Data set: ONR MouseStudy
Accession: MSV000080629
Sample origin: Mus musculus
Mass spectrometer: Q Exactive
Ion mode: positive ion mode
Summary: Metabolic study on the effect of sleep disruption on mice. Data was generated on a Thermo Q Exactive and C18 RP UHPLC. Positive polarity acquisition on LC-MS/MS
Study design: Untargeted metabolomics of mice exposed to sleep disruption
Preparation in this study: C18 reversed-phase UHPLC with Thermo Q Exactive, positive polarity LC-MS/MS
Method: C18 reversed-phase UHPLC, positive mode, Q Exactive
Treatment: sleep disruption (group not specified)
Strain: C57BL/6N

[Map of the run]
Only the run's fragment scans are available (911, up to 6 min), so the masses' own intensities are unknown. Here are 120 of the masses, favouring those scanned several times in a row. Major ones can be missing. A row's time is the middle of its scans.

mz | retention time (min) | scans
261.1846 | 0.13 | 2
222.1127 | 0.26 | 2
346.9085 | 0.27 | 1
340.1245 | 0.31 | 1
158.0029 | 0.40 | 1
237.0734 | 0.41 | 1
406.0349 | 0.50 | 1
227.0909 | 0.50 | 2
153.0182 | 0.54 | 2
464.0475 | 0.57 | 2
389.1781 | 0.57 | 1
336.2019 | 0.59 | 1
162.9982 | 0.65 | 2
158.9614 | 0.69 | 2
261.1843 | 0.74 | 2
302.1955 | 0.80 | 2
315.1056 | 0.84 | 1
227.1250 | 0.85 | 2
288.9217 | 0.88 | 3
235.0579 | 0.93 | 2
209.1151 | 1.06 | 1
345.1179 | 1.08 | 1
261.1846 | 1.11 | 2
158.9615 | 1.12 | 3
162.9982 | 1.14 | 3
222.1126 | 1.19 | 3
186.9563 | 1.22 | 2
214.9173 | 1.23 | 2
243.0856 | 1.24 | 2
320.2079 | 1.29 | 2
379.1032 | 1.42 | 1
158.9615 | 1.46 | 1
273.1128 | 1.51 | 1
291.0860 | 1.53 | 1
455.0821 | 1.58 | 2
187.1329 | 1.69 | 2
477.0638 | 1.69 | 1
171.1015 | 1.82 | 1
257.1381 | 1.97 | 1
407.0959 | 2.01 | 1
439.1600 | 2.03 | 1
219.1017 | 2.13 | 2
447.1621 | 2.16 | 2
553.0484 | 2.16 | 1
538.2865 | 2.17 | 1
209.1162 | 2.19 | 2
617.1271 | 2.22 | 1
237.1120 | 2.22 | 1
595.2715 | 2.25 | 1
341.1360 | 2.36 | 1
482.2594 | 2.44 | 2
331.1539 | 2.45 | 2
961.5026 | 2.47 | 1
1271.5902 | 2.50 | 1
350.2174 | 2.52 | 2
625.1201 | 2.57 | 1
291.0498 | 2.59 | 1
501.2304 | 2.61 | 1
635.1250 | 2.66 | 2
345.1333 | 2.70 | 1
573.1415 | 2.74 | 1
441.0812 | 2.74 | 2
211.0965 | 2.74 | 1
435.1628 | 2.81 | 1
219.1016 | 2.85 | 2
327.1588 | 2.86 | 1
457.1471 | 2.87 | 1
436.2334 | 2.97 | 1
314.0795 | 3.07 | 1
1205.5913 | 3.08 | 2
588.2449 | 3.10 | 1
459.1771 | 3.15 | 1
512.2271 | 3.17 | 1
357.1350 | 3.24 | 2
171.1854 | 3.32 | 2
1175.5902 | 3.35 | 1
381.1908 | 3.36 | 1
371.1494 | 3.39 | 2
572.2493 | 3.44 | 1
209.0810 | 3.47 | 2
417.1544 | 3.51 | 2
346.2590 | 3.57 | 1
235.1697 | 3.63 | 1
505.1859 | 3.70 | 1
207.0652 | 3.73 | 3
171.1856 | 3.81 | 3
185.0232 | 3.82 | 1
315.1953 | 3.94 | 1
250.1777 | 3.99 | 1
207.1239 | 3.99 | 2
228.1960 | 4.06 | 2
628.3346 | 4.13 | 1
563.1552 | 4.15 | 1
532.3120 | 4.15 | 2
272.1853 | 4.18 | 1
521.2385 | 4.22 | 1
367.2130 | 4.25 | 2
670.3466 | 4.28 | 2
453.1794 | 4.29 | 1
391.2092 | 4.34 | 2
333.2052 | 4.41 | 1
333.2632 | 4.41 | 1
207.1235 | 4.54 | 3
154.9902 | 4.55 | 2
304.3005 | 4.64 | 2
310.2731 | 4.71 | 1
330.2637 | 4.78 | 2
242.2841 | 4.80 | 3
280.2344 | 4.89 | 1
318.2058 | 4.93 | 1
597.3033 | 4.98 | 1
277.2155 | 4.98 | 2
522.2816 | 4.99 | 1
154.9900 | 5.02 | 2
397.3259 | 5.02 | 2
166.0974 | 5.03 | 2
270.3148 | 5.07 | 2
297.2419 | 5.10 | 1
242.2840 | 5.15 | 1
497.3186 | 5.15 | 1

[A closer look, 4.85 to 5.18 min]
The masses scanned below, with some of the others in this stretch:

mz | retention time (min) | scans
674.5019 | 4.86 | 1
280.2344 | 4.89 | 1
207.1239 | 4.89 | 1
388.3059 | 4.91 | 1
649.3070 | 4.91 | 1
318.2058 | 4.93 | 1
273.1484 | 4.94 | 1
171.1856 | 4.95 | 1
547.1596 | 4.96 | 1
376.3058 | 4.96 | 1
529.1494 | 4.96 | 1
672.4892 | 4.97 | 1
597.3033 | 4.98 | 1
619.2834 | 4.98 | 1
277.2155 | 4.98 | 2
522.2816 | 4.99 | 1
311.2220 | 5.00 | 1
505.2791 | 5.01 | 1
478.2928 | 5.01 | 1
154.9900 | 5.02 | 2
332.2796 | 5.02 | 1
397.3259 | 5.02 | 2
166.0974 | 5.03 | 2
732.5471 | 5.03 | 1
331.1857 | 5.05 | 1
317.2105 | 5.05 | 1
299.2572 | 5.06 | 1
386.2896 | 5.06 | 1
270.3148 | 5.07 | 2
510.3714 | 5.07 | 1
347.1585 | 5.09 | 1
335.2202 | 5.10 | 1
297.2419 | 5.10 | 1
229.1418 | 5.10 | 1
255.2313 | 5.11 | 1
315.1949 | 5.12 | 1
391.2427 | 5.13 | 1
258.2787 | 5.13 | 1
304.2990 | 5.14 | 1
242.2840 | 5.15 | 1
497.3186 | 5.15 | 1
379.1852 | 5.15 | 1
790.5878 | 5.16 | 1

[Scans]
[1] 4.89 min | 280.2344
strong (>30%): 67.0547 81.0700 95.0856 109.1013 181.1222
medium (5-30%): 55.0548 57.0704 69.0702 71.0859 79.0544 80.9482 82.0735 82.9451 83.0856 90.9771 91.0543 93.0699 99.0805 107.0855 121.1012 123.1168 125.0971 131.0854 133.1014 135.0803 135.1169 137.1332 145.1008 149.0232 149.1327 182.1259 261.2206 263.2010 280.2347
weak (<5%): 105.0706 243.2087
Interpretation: Ion formula probably C18H31O2+. The selected precursor is its M+1 isotope peak. Estimated probability 0.77.

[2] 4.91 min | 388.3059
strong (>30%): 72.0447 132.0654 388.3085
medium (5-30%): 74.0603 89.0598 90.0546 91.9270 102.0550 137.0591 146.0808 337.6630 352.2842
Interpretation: Ion formula probably C21H42NO5+. Estimated probability 0.73.
Annotated peaks: 72.0447 C3H6NO+; 74.0603 C3H8NO+; 90.0546 C3H8NO2+; 102.0550 C4H8NO2+; 132.0654 C5H10NO3+; 137.0591 C8H9O2+; 146.0808 C6H12NO3+; 352.2842 C21H38NO3+; 388.3085 C21H42NO5+ precursor

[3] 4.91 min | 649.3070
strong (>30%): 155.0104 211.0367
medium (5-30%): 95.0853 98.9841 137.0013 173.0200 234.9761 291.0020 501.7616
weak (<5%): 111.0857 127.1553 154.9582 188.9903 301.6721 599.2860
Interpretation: Ion formula probably C27H55O13P2+. Estimated probability 0.61.
Annotated peaks: 95.0853 C7H11+; 98.9841 H4O4P+; 155.0104 C3H8O5P+; 173.0200 C3H10O6P+; 211.0367 C6H12O6P+; 234.9761 C3H9O8P2+; 291.0020 C6H13O9P2+

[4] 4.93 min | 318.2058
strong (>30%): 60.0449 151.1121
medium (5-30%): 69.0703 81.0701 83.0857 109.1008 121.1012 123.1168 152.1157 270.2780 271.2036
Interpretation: Ion formula probably C19H28NO3+. Estimated probability 0.74.
Annotated peaks: 60.0449 C2H6NO+; 69.0703 C5H9+; 81.0701 C6H9+; 83.0857 C6H11+; 109.1008 C8H13+; 121.1012 C9H13+; 123.1168 C9H15+; 151.1121 C10H15O+

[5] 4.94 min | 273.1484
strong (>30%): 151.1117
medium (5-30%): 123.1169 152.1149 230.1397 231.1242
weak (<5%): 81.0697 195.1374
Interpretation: Ion C17H21O3+, likely [M+H]+ of C17H20O3; structure open. Estimated probability 0.92.
Annotated peaks: 81.0697 C6H9+; 123.1169 C9H15+; 151.1117 C10H15O+
Chance of each structure for C17H20O3 [M+H]+: (4,7,7-trimethyl-5-oxo-2-bicyclo[2.2.1]heptanyl) benzoate, CC12CC(OC(=O)c3ccccc3)C(CC1=O)C2(C)C: 7%; CC12CCC(C(OC(=O)c3ccccc3)C1=O)C2(C)C (in silico): 6%; CC12CCC(CC1=O)C2(C)COC(=O)c1ccccc1: 5%; CC1(C)C2CCC1(COC(=O)c1ccccc1)C(=O)C2: 5%; something else: 77%

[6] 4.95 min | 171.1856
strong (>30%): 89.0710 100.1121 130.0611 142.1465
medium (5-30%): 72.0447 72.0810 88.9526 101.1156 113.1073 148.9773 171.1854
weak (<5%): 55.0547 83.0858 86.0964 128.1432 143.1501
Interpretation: Ion C10H23N2+, likely [M+H]+ of C10H22N2; structure open. Estimated probability 0.87.
Annotated peaks: 55.0547 C4H7+; 72.0810 C4H10N+; 83.0858 C6H11+; 100.1121 C6H14N+; 113.1073 C6H13N2+; 171.1854 C10H23N2+ precursor

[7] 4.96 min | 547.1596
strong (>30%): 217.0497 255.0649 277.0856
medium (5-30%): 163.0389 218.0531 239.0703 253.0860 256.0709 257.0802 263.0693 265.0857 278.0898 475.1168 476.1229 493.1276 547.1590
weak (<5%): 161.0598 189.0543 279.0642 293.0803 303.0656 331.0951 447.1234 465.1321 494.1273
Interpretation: Ion formula probably C30H27O10+. Estimated probability 0.71.
Annotated peaks: 163.0389 C9H7O3+; 217.0497 C12H9O4+; 239.0703 C15H11O3+; 253.0860 C16H13O3+; 255.0649 C15H11O4+; 257.0802 C15H13O4+; 263.0693 C17H11O3+; 265.0857 C17H13O3+; 277.0856 C18H13O3+; 475.1168 C30H19O6+; 493.1276 C30H21O7+; 547.1590 C30H27O10+ precursor
Chance of each structure for C30H26O10 [M+H]+: Oc1ccc(C2CC(c3cc4c(c(O)c3O)OC(c3ccc(O)cc3)C(O)C4O)c3ccc(O)c(O)c3O2)cc1: 14%; something else: 86%

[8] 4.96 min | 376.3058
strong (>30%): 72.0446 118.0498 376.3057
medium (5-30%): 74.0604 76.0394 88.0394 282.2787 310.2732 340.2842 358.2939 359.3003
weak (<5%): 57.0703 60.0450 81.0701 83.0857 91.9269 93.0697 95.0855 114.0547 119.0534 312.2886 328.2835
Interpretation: Ion C20H42NO5+, likely [M+H]+ of C20H41NO5; structure open. Estimated probability 0.99.
Annotated peaks: 57.0703 C4H9+; 72.0446 C3H6NO+; 74.0604 C3H8NO+; 76.0394 C2H6NO2+; 88.0394 C3H6NO2+; 118.0498 C4H8NO3+; 282.2787 C18H36NO+; 310.2732 C19H36NO2+; 340.2842 C20H38NO3+; 358.2939 C20H40NO4+; 376.3057 C20H42NO5+ precursor
Chance of each structure for C20H41NO5 [M+H]+: CCCCCCCCCCCCCCC(O)C(O)C(CO)NCC(=O)O (in silico): 19%; something else: 81%

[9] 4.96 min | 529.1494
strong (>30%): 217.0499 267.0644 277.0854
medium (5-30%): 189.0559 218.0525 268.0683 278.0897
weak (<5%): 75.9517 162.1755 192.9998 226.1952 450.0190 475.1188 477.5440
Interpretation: Ion formula probably C30H25O9+. This ion alone may not settle the call. Estimated probability 0.64.
Annotated peaks: 217.0499 C12H9O4+; 267.0644 C16H11O4+; 277.0854 C18H13O3+; 475.1188 C30H19O6+

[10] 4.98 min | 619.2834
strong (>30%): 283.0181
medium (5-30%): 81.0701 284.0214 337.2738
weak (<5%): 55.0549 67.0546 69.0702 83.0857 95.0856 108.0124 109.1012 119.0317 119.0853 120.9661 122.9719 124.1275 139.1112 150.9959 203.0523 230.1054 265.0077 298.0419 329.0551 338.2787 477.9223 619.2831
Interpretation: [M+Na]+ of LPI 18:2, C27H49O12P. Estimated probability 0.90.
Annotated peaks: 81.0701 C6H9+; 95.0856 C7H11+; 109.1012 C8H13+; 283.0181 C6H13NaO9P+; 337.2738 C21H37O3+; 619.2831 C27H49NaO12P+ precursor

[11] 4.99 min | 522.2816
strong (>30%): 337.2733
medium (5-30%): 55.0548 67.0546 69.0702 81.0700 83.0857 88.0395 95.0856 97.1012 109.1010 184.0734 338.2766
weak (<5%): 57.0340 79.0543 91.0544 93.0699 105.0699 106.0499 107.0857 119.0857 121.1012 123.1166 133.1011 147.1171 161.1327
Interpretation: Ion formula C24H45NO9P+; adduct and structure open. Estimated probability 0.99.
Annotated peaks: 55.0548 C4H7+; 57.0340 C3H5O+; 67.0546 C5H7+; 69.0702 C5H9+; 81.0700 C6H9+; 83.0857 C6H11+; 88.0395 C3H6NO2+; 95.0856 C7H11+; 97.1012 C7H13+; 105.0699 C8H9+; 109.1010 C8H13+; 123.1166 C9H15+; 161.1327 C12H17+; 184.0734 C5H15NO4P+; 337.2733 C21H37O3+

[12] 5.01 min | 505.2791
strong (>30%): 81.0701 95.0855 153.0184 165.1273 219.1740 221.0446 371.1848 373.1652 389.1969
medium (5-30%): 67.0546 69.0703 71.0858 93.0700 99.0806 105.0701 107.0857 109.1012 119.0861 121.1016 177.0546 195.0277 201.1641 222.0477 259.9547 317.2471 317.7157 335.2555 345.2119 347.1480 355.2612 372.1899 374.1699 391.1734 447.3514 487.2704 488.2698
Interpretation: Ion formula probably C28H41O8+. Estimated probability 0.75.
Annotated peaks: 67.0546 C5H7+; 69.0703 C5H9+; 71.0858 C5H11+; 81.0701 C6H9+; 93.0700 C7H9+; 95.0855 C7H11+; 99.0806 C6H11O+; 105.0701 C8H9+; 107.0857 C8H11+; 109.1012 C8H13+; 119.0861 C9H11+; 121.1016 C9H13+; 153.0184 C7H5O4+; 165.1273 C11H17O+; 177.0546 C10H9O3+; 195.0277 C9H7O5+; 201.1641 C15H21+; 219.1740 C15H23O+; 221.0446 C11H9O5+; 317.2471 C21H33O2+; 347.1480 C19H23O6+; 355.2612 C24H35O2+; 371.1848 C22H27O5+; 373.1652 C21H25O6+; 389.1969 C22H29O6+; 391.1734 C21H27O7+; 487.2704 C28H39O7+

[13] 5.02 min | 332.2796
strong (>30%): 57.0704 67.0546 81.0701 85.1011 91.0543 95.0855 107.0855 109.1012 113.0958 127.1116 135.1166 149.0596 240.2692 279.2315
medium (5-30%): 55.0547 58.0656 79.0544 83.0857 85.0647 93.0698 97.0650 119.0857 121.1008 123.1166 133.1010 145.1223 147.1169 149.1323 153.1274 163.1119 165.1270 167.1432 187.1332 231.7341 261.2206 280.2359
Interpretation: Ion formula C18H38NO4+; adduct and structure open. Estimated probability 0.99. Class: Fatty Acyls.
Annotated peaks: 55.0547 C4H7+; 57.0704 C4H9+; 67.0546 C5H7+; 79.0544 C6H7+; 81.0701 C6H9+; 83.0857 C6H11+; 85.0647 C5H9O+; 85.1011 C6H13+; 91.0543 C7H7+; 93.0698 C7H9+; 95.0855 C7H11+; 97.0650 C6H9O+; 107.0855 C8H11+; 109.1012 C8H13+; 113.0958 C7H13O+; 119.0857 C9H11+; 121.1008 C9H13+; 123.1166 C9H15+; 127.1116 C8H15O+; 133.1010 C10H13+; 135.1166 C10H15+; 145.1223 C8H17O2+; 147.1169 C11H15+; 149.1323 C11H17+; 153.1274 C10H17O+; 163.1119 C11H15O+; 165.1270 C11H17O+; 167.1432 C11H19O+; 187.1332 C10H19O3+; 240.2692 C16H34N+; 261.2206 C18H29O+; 279.2315 C18H31O2+

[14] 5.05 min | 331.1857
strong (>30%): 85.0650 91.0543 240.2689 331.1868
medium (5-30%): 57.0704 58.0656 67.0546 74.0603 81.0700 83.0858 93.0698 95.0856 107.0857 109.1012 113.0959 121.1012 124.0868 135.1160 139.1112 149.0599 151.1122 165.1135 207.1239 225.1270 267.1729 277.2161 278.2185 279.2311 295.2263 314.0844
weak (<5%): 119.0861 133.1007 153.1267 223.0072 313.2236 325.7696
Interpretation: Ion formula probably C18H28NaO4+. A better scan would help confirm this. Estimated probability 0.71.
Annotated peaks: 57.0704 C4H9+; 67.0546 C5H7+; 81.0700 C6H9+; 83.0858 C6H11+; 85.0650 C5H9O+; 91.0543 C7H7+; 93.0698 C7H9+; 95.0856 C7H11+; 107.0857 C8H11+; 109.1012 C8H13+; 113.0959 C7H13O+; 119.0861 C9H11+; 121.1012 C9H13+; 133.1007 C10H13+; 135.1160 C10H15+; 139.1112 C9H15O+; 149.0599 C9H9O2+; 151.1122 C10H15O+; 153.1267 C10H17O+; 225.1270 C16H17O+; 267.1729 C17H24NaO+; 331.1868 C18H28NaO4+ precursor

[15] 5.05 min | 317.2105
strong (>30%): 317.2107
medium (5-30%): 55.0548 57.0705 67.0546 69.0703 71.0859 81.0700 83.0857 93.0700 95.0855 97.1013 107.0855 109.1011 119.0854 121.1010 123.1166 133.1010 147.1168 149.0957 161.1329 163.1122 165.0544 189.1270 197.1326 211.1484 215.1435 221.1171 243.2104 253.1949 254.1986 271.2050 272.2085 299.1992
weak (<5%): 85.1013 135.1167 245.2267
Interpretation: Ion formula C20H29O3+; adduct and structure open. Estimated probability 1.00.
Annotated peaks: 55.0548 C4H7+; 57.0705 C4H9+; 67.0546 C5H7+; 69.0703 C5H9+; 71.0859 C5H11+; 81.0700 C6H9+; 83.0857 C6H11+; 85.1013 C6H13+; 93.0700 C7H9+; 95.0855 C7H11+; 97.1013 C7H13+; 107.0855 C8H11+; 109.1011 C8H13+; 119.0854 C9H11+; 121.1010 C9H13+; 123.1166 C9H15+; 133.1010 C10H13+; 135.1167 C10H15+; 147.1168 C11H15+; 149.0957 C10H13O+; 161.1329 C12H17+; 163.1122 C11H15O+; 165.0544 C9H9O3+; 189.1270 C13H17O+; 197.1326 C15H17+; 211.1484 C16H19+; 215.1435 C15H19O+; 221.1171 C13H17O3+; 243.2104 C18H27+; 245.2267 C18H29+; 253.1949 C19H25+; 271.2050 C19H27O+; 299.1992 C20H27O2+; 317.2107 C20H29O3+ precursor

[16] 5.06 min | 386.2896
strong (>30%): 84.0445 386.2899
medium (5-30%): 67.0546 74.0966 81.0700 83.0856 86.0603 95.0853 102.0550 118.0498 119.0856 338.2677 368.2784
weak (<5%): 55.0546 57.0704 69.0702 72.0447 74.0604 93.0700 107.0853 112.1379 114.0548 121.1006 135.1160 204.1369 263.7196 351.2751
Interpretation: Ion formula C21H40NO5+; adduct and structure open. Estimated probability 0.99.
Annotated peaks: 55.0546 C4H7+; 57.0704 C4H9+; 67.0546 C5H7+; 69.0702 C5H9+; 72.0447 C3H6NO+; 74.0604 C3H8NO+; 74.0966 C4H12N+; 81.0700 C6H9+; 83.0856 C6H11+; 84.0445 C4H6NO+; 86.0603 C4H8NO+; 93.0700 C7H9+; 95.0853 C7H11+; 102.0550 C4H8NO2+; 107.0853 C8H11+; 114.0548 C5H8NO2+; 118.0498 C4H8NO3+; 119.0856 C9H11+; 121.1006 C9H13+; 135.1160 C10H15+; 338.2677 C20H36NO3+; 351.2751 C21H37NO3+•; 368.2784 C21H38NO4+; 386.2899 C21H40NO5+ precursor

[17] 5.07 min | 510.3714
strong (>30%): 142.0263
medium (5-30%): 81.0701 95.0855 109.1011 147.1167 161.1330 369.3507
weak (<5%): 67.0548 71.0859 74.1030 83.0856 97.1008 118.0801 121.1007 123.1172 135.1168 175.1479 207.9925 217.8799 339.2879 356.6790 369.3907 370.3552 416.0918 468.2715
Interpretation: [M+H]+ of C29H52NO4P; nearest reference CC(C)CCCC(C)C1CCC2C3CC=C4CC(OP(=O)(O)OCCN)CCC4(C)C3CCC12C, or a close isomer.
Annotated peaks: 67.0548 C5H7+; 71.0859 C5H11+; 81.0701 C6H9+; 83.0856 C6H11+; 95.0855 C7H11+; 97.1008 C7H13+; 109.1011 C8H13+; 121.1007 C9H13+; 123.1172 C9H15+; 135.1168 C10H15+; 142.0263 C2H9NO4P+; 147.1167 C11H15+; 161.1330 C12H17+; 175.1479 C13H19+; 369.3507 C27H45+

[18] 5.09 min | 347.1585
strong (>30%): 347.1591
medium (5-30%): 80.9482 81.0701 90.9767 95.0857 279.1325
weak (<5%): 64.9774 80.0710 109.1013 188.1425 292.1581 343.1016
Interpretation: Low-mass fragments fit 109.1013 C8H13+, 95.0857 C7H11+, 81.0701 C6H9+.

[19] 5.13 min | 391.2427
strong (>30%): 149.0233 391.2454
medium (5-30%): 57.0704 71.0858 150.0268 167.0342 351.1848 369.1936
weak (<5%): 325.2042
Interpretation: Ion formula probably C21H36NaO5+. A better scan would help confirm this. Estimated probability 0.70.
Annotated peaks: 57.0704 C4H9+; 71.0858 C5H11+; 149.0233 C8H5O3+; 167.0342 C8H7O4+; 391.2454 C21H36NaO5+ precursor

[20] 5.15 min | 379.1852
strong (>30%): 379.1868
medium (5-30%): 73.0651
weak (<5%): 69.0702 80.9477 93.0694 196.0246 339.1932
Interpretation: Low-mass fragments fit 93.0694 C7H9+, 73.0651 C4H9O+, 69.0702 C5H9+. Formula candidates: C19H27N2O6+, score 0.22.

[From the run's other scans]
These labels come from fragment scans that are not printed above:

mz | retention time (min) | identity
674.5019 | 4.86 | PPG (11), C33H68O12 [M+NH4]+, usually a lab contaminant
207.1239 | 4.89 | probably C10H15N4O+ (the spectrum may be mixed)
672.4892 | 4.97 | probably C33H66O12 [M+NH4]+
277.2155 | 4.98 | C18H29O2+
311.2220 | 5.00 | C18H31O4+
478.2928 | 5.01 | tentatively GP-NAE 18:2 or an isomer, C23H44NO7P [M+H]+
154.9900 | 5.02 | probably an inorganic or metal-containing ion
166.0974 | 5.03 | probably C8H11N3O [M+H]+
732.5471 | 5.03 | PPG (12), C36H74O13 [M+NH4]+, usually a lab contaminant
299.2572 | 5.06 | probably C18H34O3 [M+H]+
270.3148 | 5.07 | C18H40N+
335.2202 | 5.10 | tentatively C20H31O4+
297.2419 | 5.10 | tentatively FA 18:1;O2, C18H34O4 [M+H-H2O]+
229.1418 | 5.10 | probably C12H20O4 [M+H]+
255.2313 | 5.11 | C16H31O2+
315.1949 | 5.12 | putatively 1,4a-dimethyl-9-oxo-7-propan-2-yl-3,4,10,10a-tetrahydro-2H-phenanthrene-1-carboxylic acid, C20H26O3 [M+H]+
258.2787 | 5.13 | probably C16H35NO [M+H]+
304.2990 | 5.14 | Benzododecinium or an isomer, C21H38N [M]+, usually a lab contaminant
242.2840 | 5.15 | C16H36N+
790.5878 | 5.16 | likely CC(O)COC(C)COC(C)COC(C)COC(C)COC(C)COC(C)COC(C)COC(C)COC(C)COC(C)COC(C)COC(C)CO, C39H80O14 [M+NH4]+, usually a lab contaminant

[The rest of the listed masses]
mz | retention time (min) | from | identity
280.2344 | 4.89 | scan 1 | perhaps an isotope peak of C18H31O2+
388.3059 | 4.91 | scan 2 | tentatively C21H42NO5+
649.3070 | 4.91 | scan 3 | tentatively C27H55O13P2+
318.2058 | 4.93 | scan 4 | tentatively C19H28NO3+
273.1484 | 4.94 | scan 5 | probably C17H20O3 [M+H]+
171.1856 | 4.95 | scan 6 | probably C10H22N2 [M+H]+
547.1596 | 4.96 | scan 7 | tentatively C30H27O10+
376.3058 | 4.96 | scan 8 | probably C20H41NO5 [M+H]+
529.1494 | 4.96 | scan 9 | tentatively C30H25O9+
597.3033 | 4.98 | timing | probably [M+H]+ of the molecule that gives 619.2834 (LPI 18:2)
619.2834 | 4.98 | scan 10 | LPI 18:2, C27H49O12P [M+Na]+
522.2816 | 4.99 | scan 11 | C24H45NO9P+
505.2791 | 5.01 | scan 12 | tentatively C28H41O8+
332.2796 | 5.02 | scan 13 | C18H38NO4+
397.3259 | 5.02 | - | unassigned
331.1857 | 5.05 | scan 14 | tentatively C18H28NaO4+
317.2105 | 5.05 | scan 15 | C20H29O3+
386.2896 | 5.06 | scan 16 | C21H40NO5+
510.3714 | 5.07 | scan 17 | tentatively CC(C)CCCC(C)C1CCC2C3CC=C4CC(OP(=O)(O)OCCN)CCC4(C)C3CCC12C or an isomer, C29H52NO4P [M+H]+
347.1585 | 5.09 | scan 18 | unassigned
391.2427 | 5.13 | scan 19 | tentatively C21H36NaO5+
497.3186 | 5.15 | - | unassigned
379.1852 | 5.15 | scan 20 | unassigned

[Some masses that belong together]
- At 4.98 min, 2 masses probably come from one molecule, LPI 18:2 (C27H49O12P): 619.2834 [M+Na]+ and 597.3033 [M+H]+.